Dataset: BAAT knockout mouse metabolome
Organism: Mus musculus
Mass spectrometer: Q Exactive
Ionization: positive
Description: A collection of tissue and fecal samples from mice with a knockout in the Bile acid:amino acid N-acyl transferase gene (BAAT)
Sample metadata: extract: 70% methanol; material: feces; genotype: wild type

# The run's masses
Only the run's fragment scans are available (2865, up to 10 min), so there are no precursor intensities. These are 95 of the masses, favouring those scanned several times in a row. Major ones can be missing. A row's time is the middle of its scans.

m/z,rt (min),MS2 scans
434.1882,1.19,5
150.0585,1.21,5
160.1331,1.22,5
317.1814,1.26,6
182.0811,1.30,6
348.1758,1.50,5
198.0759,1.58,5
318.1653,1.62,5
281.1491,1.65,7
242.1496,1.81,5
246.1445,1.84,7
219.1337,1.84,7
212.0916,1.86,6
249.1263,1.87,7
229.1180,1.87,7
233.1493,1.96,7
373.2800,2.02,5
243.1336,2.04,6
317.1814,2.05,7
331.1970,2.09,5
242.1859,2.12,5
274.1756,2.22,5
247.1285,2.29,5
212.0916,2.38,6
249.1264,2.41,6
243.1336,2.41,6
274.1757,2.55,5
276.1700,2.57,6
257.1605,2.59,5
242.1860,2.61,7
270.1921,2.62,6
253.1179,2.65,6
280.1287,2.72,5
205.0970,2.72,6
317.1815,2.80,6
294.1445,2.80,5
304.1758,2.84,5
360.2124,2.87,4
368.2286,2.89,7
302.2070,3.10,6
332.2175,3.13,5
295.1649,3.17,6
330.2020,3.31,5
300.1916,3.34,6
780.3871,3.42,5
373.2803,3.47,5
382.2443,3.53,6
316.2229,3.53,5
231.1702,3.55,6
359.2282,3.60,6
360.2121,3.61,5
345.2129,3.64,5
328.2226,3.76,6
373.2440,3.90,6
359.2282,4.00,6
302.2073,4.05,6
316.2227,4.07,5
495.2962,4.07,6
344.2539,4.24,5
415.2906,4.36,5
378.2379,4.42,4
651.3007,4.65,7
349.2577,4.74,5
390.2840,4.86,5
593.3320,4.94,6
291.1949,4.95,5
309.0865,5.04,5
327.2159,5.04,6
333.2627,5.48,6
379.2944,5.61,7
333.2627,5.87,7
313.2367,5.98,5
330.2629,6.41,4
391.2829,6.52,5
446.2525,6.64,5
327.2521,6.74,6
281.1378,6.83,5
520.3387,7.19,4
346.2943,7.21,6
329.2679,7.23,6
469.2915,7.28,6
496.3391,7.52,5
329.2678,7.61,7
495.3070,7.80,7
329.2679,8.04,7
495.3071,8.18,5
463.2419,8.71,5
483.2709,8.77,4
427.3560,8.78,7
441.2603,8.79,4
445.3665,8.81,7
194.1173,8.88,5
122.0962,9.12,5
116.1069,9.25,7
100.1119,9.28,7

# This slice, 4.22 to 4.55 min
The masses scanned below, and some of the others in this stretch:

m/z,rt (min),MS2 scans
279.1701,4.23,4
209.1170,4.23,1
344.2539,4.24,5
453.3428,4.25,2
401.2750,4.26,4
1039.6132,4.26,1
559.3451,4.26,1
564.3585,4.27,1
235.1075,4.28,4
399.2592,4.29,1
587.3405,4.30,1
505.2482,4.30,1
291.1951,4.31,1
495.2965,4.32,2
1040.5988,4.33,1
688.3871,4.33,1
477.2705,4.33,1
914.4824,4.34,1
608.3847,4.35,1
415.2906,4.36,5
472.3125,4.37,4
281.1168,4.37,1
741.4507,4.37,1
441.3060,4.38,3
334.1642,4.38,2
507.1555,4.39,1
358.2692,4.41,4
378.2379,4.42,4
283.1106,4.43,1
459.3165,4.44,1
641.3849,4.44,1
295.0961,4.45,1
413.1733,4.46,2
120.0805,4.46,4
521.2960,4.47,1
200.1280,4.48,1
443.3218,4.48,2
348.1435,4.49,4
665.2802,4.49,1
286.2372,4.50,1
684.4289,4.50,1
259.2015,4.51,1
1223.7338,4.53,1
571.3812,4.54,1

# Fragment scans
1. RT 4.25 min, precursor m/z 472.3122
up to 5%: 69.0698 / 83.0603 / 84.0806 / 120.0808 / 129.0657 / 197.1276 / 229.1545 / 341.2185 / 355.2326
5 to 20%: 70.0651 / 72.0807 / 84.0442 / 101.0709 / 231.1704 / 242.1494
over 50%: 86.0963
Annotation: Likely formula C22H41N5O6 ([M+H]+, ion C22H42N5O6+). (p = 0.85).
Assigned peaks: 70.0651 C4H8N+; 72.0807 C4H10N+; 84.0442 C4H6NO+; 84.0806 C5H10N+; 86.0963 C5H12N+; 101.0709 C4H9N2O+; 231.1704 C11H23N2O3+; 242.1494 C11H20N3O3+; 355.2326 C17H31N4O4+

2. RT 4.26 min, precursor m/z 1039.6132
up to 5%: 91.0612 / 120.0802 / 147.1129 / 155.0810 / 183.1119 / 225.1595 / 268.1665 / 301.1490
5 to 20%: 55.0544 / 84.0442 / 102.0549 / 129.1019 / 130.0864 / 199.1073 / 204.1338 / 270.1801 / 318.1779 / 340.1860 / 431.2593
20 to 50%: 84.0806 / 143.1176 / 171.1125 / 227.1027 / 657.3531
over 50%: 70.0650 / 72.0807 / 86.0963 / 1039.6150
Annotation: Tentative composition C47H83N12O14+. (p = 0.55).
Assigned peaks: 55.0544 C4H7+; 70.0650 C4H8N+; 72.0807 C4H10N+; 84.0442 C4H6NO+; 84.0806 C5H10N+; 86.0963 C5H12N+; 102.0549 C4H8NO2+; 120.0802 C8H10N+; 129.1019 C6H13N2O+; 130.0864 C6H12NO2+; 143.1176 C7H15N2O+; 155.0810 C7H11N2O2+; 171.1125 C8H15N2O2+; 199.1073 C9H15N2O3+; 204.1338 C8H18N3O3+; 225.1595 C12H21N2O2+; 270.1801 C13H24N3O3+; 301.1490 C11H25O9+; 340.1860 C16H26N3O5+; 1039.6150 precursor

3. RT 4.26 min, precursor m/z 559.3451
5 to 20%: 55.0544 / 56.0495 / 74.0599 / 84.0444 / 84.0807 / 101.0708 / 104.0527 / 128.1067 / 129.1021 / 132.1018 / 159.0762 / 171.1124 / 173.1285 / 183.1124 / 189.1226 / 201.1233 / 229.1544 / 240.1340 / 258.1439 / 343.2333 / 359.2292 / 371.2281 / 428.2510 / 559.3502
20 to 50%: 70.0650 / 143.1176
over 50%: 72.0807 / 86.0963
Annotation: Likely formula C25H46N6O8 ([M+H]+, ion C25H47N6O8+). This scan alone may not settle the call. (p = 0.84).
Assigned peaks: 55.0544 C4H7+; 56.0495 C3H6N+; 70.0650 C4H8N+; 72.0807 C4H10N+; 74.0599 C3H8NO+; 84.0444 C4H6NO+; 84.0807 C5H10N+; 86.0963 C5H12N+; 101.0708 C4H9N2O+; 128.1067 C7H14NO+; 129.1021 C6H13N2O+; 132.1018 C6H14NO2+; 143.1176 C7H15N2O+; 159.0762 C6H11N2O3+; 171.1124 C8H15N2O2+; 173.1285 C8H17N2O2+; 183.1124 C9H15N2O2+; 189.1226 C8H17N2O3+; 201.1233 C9H17N2O3+; 229.1544 C11H21N2O3+; 240.1340 C11H18N3O3+; 258.1439 C11H20N3O4+; 343.2333 C16H31N4O4+; 359.2292 C16H31N4O5+; 371.2281 C17H31N4O5+; 559.3502 precursor

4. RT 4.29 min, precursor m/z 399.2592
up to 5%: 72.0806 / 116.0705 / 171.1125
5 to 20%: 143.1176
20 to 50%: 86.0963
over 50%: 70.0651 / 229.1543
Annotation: [M+H]+ of C19H34N4O5; a weak lead is CCC(C)C(NC(=O)C1CCCN1C(=O)C(NC(=O)C(C)N)C(C)C)C(=O)O or something close to it. (p = 0.52).
Assigned peaks: 70.0651 C4H8N+; 86.0963 C5H12N+; 116.0705 C5H10NO2+; 143.1176 C7H15N2O+; 229.1543 C11H21N2O3+
Possible structures for C19H34N4O5 [M+H]+ (probability): CCC(C)C(NC(=O)C1CCCN1C(=O)C(NC(=O)C(C)N)C(C)C)C(=O)O, p=36%; CC(C)CC(NC(=O)C1CCCN1C(=O)C(NC(=O)C(C)N)C(C)C)C(=O)O (in silico), p=3%; other, p=61%

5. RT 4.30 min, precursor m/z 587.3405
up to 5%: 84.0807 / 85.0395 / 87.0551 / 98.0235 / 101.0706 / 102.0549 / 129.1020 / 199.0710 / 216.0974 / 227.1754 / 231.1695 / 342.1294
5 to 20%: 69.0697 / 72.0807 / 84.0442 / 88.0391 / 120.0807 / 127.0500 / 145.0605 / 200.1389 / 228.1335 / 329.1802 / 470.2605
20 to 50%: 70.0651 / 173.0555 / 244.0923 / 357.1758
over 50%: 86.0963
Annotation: Tentative composition C26H47N6O9+. (p = 0.69).
Assigned peaks: 69.0697 C5H9+; 70.0651 C4H8N+; 72.0807 C4H10N+; 84.0442 C4H6NO+; 84.0807 C5H10N+; 85.0395 C3H5N2O+; 86.0963 C5H12N+; 88.0391 C3H6NO2+; 102.0549 C4H8NO2+; 120.0807 C8H10N+; 127.0500 C5H7N2O2+; 129.1020 C6H13N2O+; 145.0605 C5H9N2O3+; 173.0555 C6H9N2O4+; 200.1389 C9H18N3O2+; 216.0974 C8H14N3O4+; 228.1335 C10H18N3O3+; 244.0923 C9H14N3O5+; 357.1758 C15H25N4O6+; 470.2605 C21H36N5O7+

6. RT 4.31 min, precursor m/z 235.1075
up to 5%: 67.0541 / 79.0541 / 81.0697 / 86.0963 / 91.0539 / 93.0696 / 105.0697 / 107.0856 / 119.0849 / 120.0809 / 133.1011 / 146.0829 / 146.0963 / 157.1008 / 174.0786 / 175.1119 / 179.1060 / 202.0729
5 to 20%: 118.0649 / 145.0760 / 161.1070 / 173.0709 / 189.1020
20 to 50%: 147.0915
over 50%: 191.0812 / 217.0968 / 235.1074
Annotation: [M+H]+ of C12H14N2O3; best candidate, uncertain: 4-(2-hydroxyethyl)-6,7-dimethyl-1H-quinoxaline-2,3-dione, Cc1cc2[nH]c(=O)c(=O)n(CCO)c2cc1C. (p = 0.59). Class: Diazanaphthalenes.
Assigned peaks: 91.0539 C7H7+; 105.0697 C8H9+; 118.0649 C8H8N+; 120.0809 C8H10N+; 145.0760 C9H9N2+ (loss of C3H6O3); 147.0915 C9H11N2+ (loss of C3H4O3); 161.1070 C10H13N2+ (loss of C2H2O3); 173.0709 C10H9N2O+ (loss of C2H6O2); 189.1020 C11H13N2O+ (loss of CH2O2); 191.0812 C10H11N2O2+ (loss of C2H4O); 217.0968 C12H13N2O2+ (loss of H2O); 235.1074 precursor
Possible structures for C12H14N2O3 [M+H]+ (probability): 4-(2-hydroxyethyl)-6,7-dimethyl-1H-quinoxaline-2,3-dione, Cc1cc2[nH]c(=O)c(=O)n(CCO)c2cc1C, p=59%; other, p=41%

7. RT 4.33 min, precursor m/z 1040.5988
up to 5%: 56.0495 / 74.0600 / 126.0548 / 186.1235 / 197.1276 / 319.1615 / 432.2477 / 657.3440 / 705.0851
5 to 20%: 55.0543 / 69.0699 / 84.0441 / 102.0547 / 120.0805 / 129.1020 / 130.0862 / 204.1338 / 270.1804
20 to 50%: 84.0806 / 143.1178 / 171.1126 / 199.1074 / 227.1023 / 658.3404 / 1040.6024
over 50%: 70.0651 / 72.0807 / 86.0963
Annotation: By mass alone: 171.1126 C8H15N2O2+, 143.1178 C7H15N2O+, 130.0862 C6H12NO2+, 129.1020 C6H13N2O+, 120.0805 C8H10N+, 102.0547 C4H8NO2+, 86.0963 C5H12N+, 84.0806 C5H10N+, 84.0441 C4H6NO+, 72.0807 C4H10N+, 70.0651 C4H8N+, 69.0699 C5H9+, 55.0543 C4H7+. Commonly read as 86.0963 (leucine or isoleucine immonium), 84.0806 (lysine or pipecolate immonium), 70.0651 (proline immonium), though other structures fit. No formula scored well. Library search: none.

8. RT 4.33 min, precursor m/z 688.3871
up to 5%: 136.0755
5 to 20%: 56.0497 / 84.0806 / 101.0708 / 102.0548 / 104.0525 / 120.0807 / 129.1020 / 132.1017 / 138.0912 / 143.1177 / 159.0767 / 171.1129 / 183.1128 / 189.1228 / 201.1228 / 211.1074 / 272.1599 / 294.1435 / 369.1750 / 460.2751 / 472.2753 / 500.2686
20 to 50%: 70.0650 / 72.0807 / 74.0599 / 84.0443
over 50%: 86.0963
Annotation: By mass alone: 171.1129 C8H15N2O2+, 159.0767 C6H11N2O3+, 143.1177 C7H15N2O+, 138.0912 C8H12NO+, 132.1017 C6H14NO2+, 129.1020 C6H13N2O+, 120.0807 C8H10N+, 102.0548 C4H8NO2+, 101.0708 C4H9N2O+, 86.0963 C5H12N+, 84.0806 C5H10N+, 84.0443 C4H6NO+, 74.0599 C3H8NO+, 72.0807 C4H10N+, 70.0650 C4H8N+, 56.0497 C3H6N+. Commonly read as 86.0963 (leucine or isoleucine immonium), 84.0443 (glutamate or glutamine fragment), 70.0650 (proline immonium), though other structures fit. No formula scored well. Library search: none.

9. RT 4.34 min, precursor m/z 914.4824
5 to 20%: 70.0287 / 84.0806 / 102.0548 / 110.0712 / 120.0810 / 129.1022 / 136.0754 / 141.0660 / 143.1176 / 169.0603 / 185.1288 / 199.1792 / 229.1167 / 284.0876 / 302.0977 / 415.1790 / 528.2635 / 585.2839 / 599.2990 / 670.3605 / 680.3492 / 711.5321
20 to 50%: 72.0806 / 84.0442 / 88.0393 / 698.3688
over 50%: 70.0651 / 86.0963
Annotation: Tentative composition C40H68N9O15+. (p = 0.68).
Assigned peaks: 70.0287 C3H4NO+; 70.0651 C4H8N+; 72.0806 C4H10N+; 84.0442 C4H6NO+; 84.0806 C5H10N+; 86.0963 C5H12N+; 88.0393 C3H6NO2+; 102.0548 C4H8NO2+; 110.0712 C5H8N3+; 120.0810 C8H10N+; 129.1022 C6H13N2O+; 136.0754 C8H10NO+; 141.0660 C6H9N2O2+; 143.1176 C7H15N2O+; 169.0603 C7H9N2O3+; 185.1288 C9H17N2O2+; 302.0977 C11H16N3O7+; 670.3605 C26H52N7O13+

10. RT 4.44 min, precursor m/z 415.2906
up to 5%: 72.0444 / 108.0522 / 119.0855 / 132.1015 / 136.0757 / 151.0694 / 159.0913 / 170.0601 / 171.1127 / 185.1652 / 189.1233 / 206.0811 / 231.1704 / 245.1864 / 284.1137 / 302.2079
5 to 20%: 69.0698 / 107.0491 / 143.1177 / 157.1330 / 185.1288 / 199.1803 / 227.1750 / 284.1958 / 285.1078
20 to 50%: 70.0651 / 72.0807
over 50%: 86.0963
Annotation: Likely formula C20H38N4O5 ([M+H]+, ion C20H39N4O5+). (p = 0.94).
Assigned peaks: 69.0698 C5H9+; 70.0651 C4H8N+; 72.0444 C3H6NO+; 72.0807 C4H10N+; 86.0963 C5H12N+; 107.0491 C7H7O+; 143.1177 C7H15N2O+; 157.1330 C8H17N2O+; 159.0913 C10H11N2+; 171.1127 C8H15N2O2+; 185.1288 C9H17N2O2+; 199.1803 C11H23N2O+; 227.1750 C12H23N2O2+; 231.1704 C11H23N2O3+; 284.1958 C14H26N3O3+

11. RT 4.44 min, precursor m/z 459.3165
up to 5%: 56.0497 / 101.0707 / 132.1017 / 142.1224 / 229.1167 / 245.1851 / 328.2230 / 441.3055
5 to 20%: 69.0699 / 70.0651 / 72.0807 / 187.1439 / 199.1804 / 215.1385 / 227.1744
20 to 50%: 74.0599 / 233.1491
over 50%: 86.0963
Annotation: Likely formula C22H42N4O6 ([M+H]+, ion C22H43N4O6+). (p = 0.99). Class: Polypeptides.
Assigned peaks: 69.0699 C5H9+; 70.0651 C4H8N+; 72.0807 C4H10N+; 74.0599 C3H8NO+; 86.0963 C5H12N+; 132.1017 C6H14NO2+; 187.1439 C9H19N2O2+; 199.1804 C11H23N2O+; 215.1385 C10H19N2O3+; 227.1744 C12H23N2O2+; 233.1491 C10H21N2O4+; 245.1851 C12H25N2O3+; 328.2230 C16H30N3O4+

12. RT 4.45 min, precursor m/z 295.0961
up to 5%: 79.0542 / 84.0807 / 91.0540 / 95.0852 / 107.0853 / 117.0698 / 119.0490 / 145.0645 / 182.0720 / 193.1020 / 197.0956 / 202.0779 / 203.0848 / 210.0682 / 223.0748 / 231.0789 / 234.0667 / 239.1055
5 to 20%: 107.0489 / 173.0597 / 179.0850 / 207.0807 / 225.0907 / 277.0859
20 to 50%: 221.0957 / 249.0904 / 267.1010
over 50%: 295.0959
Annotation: Ion formula C18H15O4+; adduct and structure open. (p = 1.00).
Assigned peaks: 91.0540 C7H7+; 107.0489 C7H7O+; 119.0490 C8H7O+; 145.0645 C10H9O+; 173.0597 C11H9O2+; 179.0850 C14H11+; 197.0956 C14H13O+ (loss of C4H2O3); 203.0848 C16H11+ (loss of C2H4O4); 207.0807 C15H11O+ (loss of C3H4O3); 210.0682 C14H10O2+•; 221.0957 C16H13O+ (loss of C2H2O3); 225.0907 C15H13O2+ (loss of C3H2O2); 239.1055 C16H15O2+ (loss of C2O2); 249.0904 C17H13O2+ (loss of CH2O2); 267.1010 C17H15O3+ (loss of CO); 277.0859 C18H13O3+ (loss of H2O); 295.0959 precursor

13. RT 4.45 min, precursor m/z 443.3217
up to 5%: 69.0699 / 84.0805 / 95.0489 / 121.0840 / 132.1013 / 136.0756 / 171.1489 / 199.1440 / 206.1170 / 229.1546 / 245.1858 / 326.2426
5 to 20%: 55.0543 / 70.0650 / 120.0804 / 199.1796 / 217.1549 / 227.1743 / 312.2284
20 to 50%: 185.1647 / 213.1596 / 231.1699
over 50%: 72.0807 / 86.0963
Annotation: Likely formula C22H42N4O5 ([M+H]+, ion C22H43N4O5+). (p = 0.98). Class: Polypeptides.
Assigned peaks: 55.0543 C4H7+; 70.0650 C4H8N+; 72.0807 C4H10N+; 84.0805 C5H10N+; 86.0963 C5H12N+; 95.0489 C6H7O+; 120.0804 C8H10N+; 136.0756 C8H10NO+; 171.1489 C9H19N2O+; 185.1647 C10H21N2O+; 199.1440 C10H19N2O2+; 199.1796 C11H23N2O+; 213.1596 C11H21N2O2+; 217.1549 C10H21N2O3+; 227.1743 C12H23N2O2+; 231.1699 C11H23N2O3+; 245.1858 C12H25N2O3+; 312.2284 C16H30N3O3+

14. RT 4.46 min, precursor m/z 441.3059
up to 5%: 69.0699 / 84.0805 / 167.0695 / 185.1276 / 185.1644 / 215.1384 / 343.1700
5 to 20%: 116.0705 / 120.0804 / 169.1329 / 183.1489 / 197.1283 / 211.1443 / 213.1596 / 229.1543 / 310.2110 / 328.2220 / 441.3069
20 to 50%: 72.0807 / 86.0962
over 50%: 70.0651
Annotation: Appears at about the same time as scan 11, and the two masses fit one molecule, C22H42N4O6, as [M+H]+ there and [M+H-H2O]+ here. That would make the ion C22H41N4O5+.
Assigned peaks: 70.0651 C4H8N+; 72.0807 C4H10N+; 84.0805 C5H10N+; 86.0962 C5H12N+; 116.0705 C5H10NO2+; 120.0804 C8H10N+; 169.1329 C9H17N2O+; 183.1489 C10H19N2O+; 185.1644 C10H21N2O+; 197.1283 C10H17N2O2+; 211.1443 C11H19N2O2+; 213.1596 C11H21N2O2+; 215.1384 C10H19N2O3+; 229.1543 C11H21N2O3+; 310.2110 C16H28N3O3+; 328.2220 C16H30N3O4+; 441.3069 precursor

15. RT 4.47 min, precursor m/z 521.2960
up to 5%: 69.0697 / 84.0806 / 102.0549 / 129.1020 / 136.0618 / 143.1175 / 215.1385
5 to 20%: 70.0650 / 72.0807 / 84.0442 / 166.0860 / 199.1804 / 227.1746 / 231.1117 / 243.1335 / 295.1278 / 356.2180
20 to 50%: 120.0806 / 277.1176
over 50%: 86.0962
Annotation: Likely formula C26H40N4O7 ([M+H]+, ion C26H41N4O7+). (p = 0.98).
Assigned peaks: 69.0697 C5H9+; 70.0650 C4H8N+; 72.0807 C4H10N+; 84.0442 C4H6NO+; 84.0806 C5H10N+; 86.0962 C5H12N+; 102.0549 C4H8NO2+; 120.0806 C8H10N+; 166.0860 C9H12NO2+; 199.1804 C11H23N2O+; 227.1746 C12H23N2O2+; 231.1117 C13H15N2O2+; 243.1335 C11H19N2O4+; 277.1176 C14H17N2O4+; 295.1278 C14H19N2O5+; 356.2180 C17H30N3O5+
Possible structures for C26H40N4O7 [M+H]+ (probability): CCC(C)C(N)C(=O)NC(C(=O)NC(CCC(=O)O)C(=O)NC(Cc1ccccc1)C(=O)O)C(C)CC (in silico), p=11%; CCC(C)C(N)C(=O)NC(CC(C)C)C(=O)NC(CCC(=O)O)C(=O)NC(Cc1ccccc1)C(=O)O (in silico), p=4%; CCC(C)C(NC(=O)C(N)CC(C)C)C(=O)NC(CCC(=O)O)C(=O)NC(Cc1ccccc1)C(=O)O (in silico), p=4%; other, p=81%

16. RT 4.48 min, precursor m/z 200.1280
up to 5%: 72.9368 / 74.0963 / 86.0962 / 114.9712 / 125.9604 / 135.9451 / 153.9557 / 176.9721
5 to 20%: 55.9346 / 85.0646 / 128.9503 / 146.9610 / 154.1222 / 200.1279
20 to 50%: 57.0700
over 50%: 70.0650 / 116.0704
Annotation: Likely formula C10H17NO3 ([M+H]+, ion C10H18NO3+). (p = 0.98). Class: Carboxylic acids and derivatives.
Assigned peaks: 57.0700 C4H9+; 70.0650 C4H8N+; 85.0646 C5H9O+; 86.0962 C5H12N+; 116.0704 C5H10NO2+ (loss of C5H8O); 154.1222 C9H16NO+ (loss of CH2O2); 200.1279 precursor
Possible structures for C10H17NO3 [M+H]+ (probability): 1-(3-methylbutanoyl)pyrrolidine-2-carboxylic acid, CC(C)CC(=O)N1CCCC1C(=O)O, p=23%; 1-(2-methylbutanoyl)pyrrolidine-2-carboxylic acid, CCC(C)C(=O)N1CCCC1C(=O)O, p=5%; 1-pentanoylpyrrolidine-2-carboxylic acid, CCCCC(=O)N1CCCC1C(=O)O (in silico), p=3%; other, p=69%

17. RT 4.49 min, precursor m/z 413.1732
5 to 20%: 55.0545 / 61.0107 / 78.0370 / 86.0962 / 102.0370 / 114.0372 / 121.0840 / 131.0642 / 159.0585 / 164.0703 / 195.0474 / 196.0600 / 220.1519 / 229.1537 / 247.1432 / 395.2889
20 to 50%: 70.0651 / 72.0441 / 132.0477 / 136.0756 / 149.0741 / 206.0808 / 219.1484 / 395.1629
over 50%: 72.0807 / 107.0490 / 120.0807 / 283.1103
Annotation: Likely formula C19H28N2O6S ([M+H]+, ion C19H29N2O6S+). (p = 0.93).
Assigned peaks: 55.0545 C4H7+; 61.0107 C2H5S+; 70.0651 C4H8N+; 72.0441 C3H6NO+; 72.0807 C4H10N+; 78.0370 C2H8NS+; 86.0962 C5H12N+; 102.0370 C4H8NS+; 107.0490 C7H7O+; 114.0372 C5H8NS+; 120.0807 C8H10N+; 131.0642 C5H11N2S+; 132.0477 C5H10NOS+; 136.0756 C8H10NO+; 149.0741 C5H13N2OS+; 159.0585 C6H11N2OS+; 164.0703 C9H10NO2+; 195.0474 C10H11O2S+; 196.0600 C9H10NO4+; 206.0808 C11H12NO3+; 219.1484 C13H19N2O+; 229.1537 C11H21N2O3+; 247.1432 C14H19N2O2+; 283.1103 C13H19N2O3S+; 395.1629 C19H27N2O5S+ (loss of H2O)
Possible structures for C19H28N2O6S [M+H]+ (probability): CC(C)(CO)C(O)C(=O)NCCC(=O)NCCSC(=O)Cc1ccc(O)cc1 (in silico), p=23%; other, p=77%

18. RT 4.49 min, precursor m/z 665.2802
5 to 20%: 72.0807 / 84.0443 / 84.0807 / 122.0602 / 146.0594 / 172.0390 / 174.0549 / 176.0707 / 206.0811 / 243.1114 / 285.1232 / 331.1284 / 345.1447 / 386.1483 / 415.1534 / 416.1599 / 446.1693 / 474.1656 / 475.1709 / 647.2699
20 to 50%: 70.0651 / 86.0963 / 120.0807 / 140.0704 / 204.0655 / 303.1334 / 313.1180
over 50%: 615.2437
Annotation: Likely formula C34H40N4O10 ([M+H]+, ion C34H41N4O10+). (p = 0.96).
Assigned peaks: 70.0651 C4H8N+; 72.0807 C4H10N+; 84.0443 C4H6NO+; 84.0807 C5H10N+; 86.0963 C5H12N+; 120.0807 C8H10N+; 122.0602 C7H8NO+; 140.0704 C7H10NO2+; 146.0594 C9H8NO+; 172.0390 C10H6NO2+; 174.0549 C10H8NO2+; 176.0707 C10H10NO2+; 204.0655 C11H10NO3+; 206.0811 C11H12NO3+; 285.1232 C16H17N2O3+; 303.1334 C16H19N2O4+; 313.1180 C17H17N2O4+; 331.1284 C17H19N2O5+; 345.1447 C18H21N2O5+; 386.1483 C23H20N3O3+; 415.1534 C26H23O5+; 416.1599 C24H22N3O4+; 446.1693 C25H24N3O5+; 474.1656 C26H24N3O6+; 615.2437 C33H35N4O8+; 647.2699 C34H39N4O9+ (loss of H2O)

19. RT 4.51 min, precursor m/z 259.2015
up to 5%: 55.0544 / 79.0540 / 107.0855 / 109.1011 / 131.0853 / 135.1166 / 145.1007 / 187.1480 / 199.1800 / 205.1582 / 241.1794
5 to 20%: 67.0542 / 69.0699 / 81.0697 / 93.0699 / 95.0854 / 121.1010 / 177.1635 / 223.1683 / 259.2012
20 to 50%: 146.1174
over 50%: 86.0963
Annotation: Likely formula C13H26N2O3 ([M+H]+, ion C13H27N2O3+). (p = 0.95).
Assigned peaks: 67.0542 C5H7+; 69.0699 C5H9+; 79.0540 C6H7+; 81.0697 C6H9+; 86.0963 C5H12N+; 93.0699 C7H9+; 95.0854 C7H11+; 107.0855 C8H11+; 109.1011 C8H13+; 121.1010 C9H13+; 146.1174 C7H16NO2+; 259.2012 precursor

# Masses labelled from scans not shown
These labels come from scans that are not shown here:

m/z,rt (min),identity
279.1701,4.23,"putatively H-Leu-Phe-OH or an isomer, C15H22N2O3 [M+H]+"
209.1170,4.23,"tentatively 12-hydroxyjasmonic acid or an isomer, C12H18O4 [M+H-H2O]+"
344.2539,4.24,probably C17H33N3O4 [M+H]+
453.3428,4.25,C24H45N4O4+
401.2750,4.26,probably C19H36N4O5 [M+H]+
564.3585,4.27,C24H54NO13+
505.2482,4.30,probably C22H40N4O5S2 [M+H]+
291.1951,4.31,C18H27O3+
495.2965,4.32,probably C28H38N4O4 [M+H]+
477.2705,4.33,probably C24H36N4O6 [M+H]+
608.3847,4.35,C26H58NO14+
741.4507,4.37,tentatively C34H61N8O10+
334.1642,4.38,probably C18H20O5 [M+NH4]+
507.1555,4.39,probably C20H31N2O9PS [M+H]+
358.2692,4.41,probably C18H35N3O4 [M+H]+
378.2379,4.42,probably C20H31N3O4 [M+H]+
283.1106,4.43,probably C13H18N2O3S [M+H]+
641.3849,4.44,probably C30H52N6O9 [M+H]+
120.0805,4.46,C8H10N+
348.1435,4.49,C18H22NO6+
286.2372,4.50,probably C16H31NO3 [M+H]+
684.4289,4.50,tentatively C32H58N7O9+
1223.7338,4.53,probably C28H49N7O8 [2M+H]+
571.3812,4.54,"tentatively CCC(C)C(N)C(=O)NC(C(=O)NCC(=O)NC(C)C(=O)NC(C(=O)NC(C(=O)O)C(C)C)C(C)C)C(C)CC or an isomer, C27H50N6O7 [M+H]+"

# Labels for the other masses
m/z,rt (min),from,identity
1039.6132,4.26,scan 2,tentatively C47H83N12O14+
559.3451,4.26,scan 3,probably C25H46N6O8 [M+H]+
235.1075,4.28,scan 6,"tentatively 4-(2-hydroxyethyl)-6,7-dimethyl-1H-quinoxaline-2,3-dione, C12H14N2O3 [M+H]+"
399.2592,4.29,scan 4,"tentatively CCC(C)C(NC(=O)C1CCCN1C(=O)C(NC(=O)C(C)N)C(C)C)C(=O)O or an isomer, C19H34N4O5 [M+H]+"
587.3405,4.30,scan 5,tentatively C26H47N6O9+
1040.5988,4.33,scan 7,unlabelled
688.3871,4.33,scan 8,unlabelled
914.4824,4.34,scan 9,tentatively C40H68N9O15+
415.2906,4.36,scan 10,probably C20H38N4O5 [M+H]+
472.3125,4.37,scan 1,probably C22H41N5O6 [M+H]+
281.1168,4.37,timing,probably [M+H-2H2O]+ of the molecule that gives 334.1642 (C18H20O5)
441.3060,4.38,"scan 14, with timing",probably [M+H-H2O]+ of the molecule that gives 459.3165 (C22H42N4O6)
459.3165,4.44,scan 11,probably C22H42N4O6 [M+H]+
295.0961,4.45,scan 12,C18H15O4+
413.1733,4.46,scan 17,probably C19H28N2O6S [M+H]+
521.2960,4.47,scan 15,probably C26H40N4O7 [M+H]+
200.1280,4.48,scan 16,probably C10H17NO3 [M+H]+
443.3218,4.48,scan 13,probably C22H42N4O5 [M+H]+
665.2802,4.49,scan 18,probably C34H40N4O10 [M+H]+
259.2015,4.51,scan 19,probably C13H26N2O3 [M+H]+

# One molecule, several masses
- At 4.38 min, 2 masses probably come from one molecule, C18H20O5: 334.1642 [M+NH4]+ and 281.1168 [M+H-2H2O]+.
- At 4.44 min, 2 masses probably come from one molecule, C22H42N4O6: 459.3165 [M+H]+ and 441.3060 [M+H-H2O]+.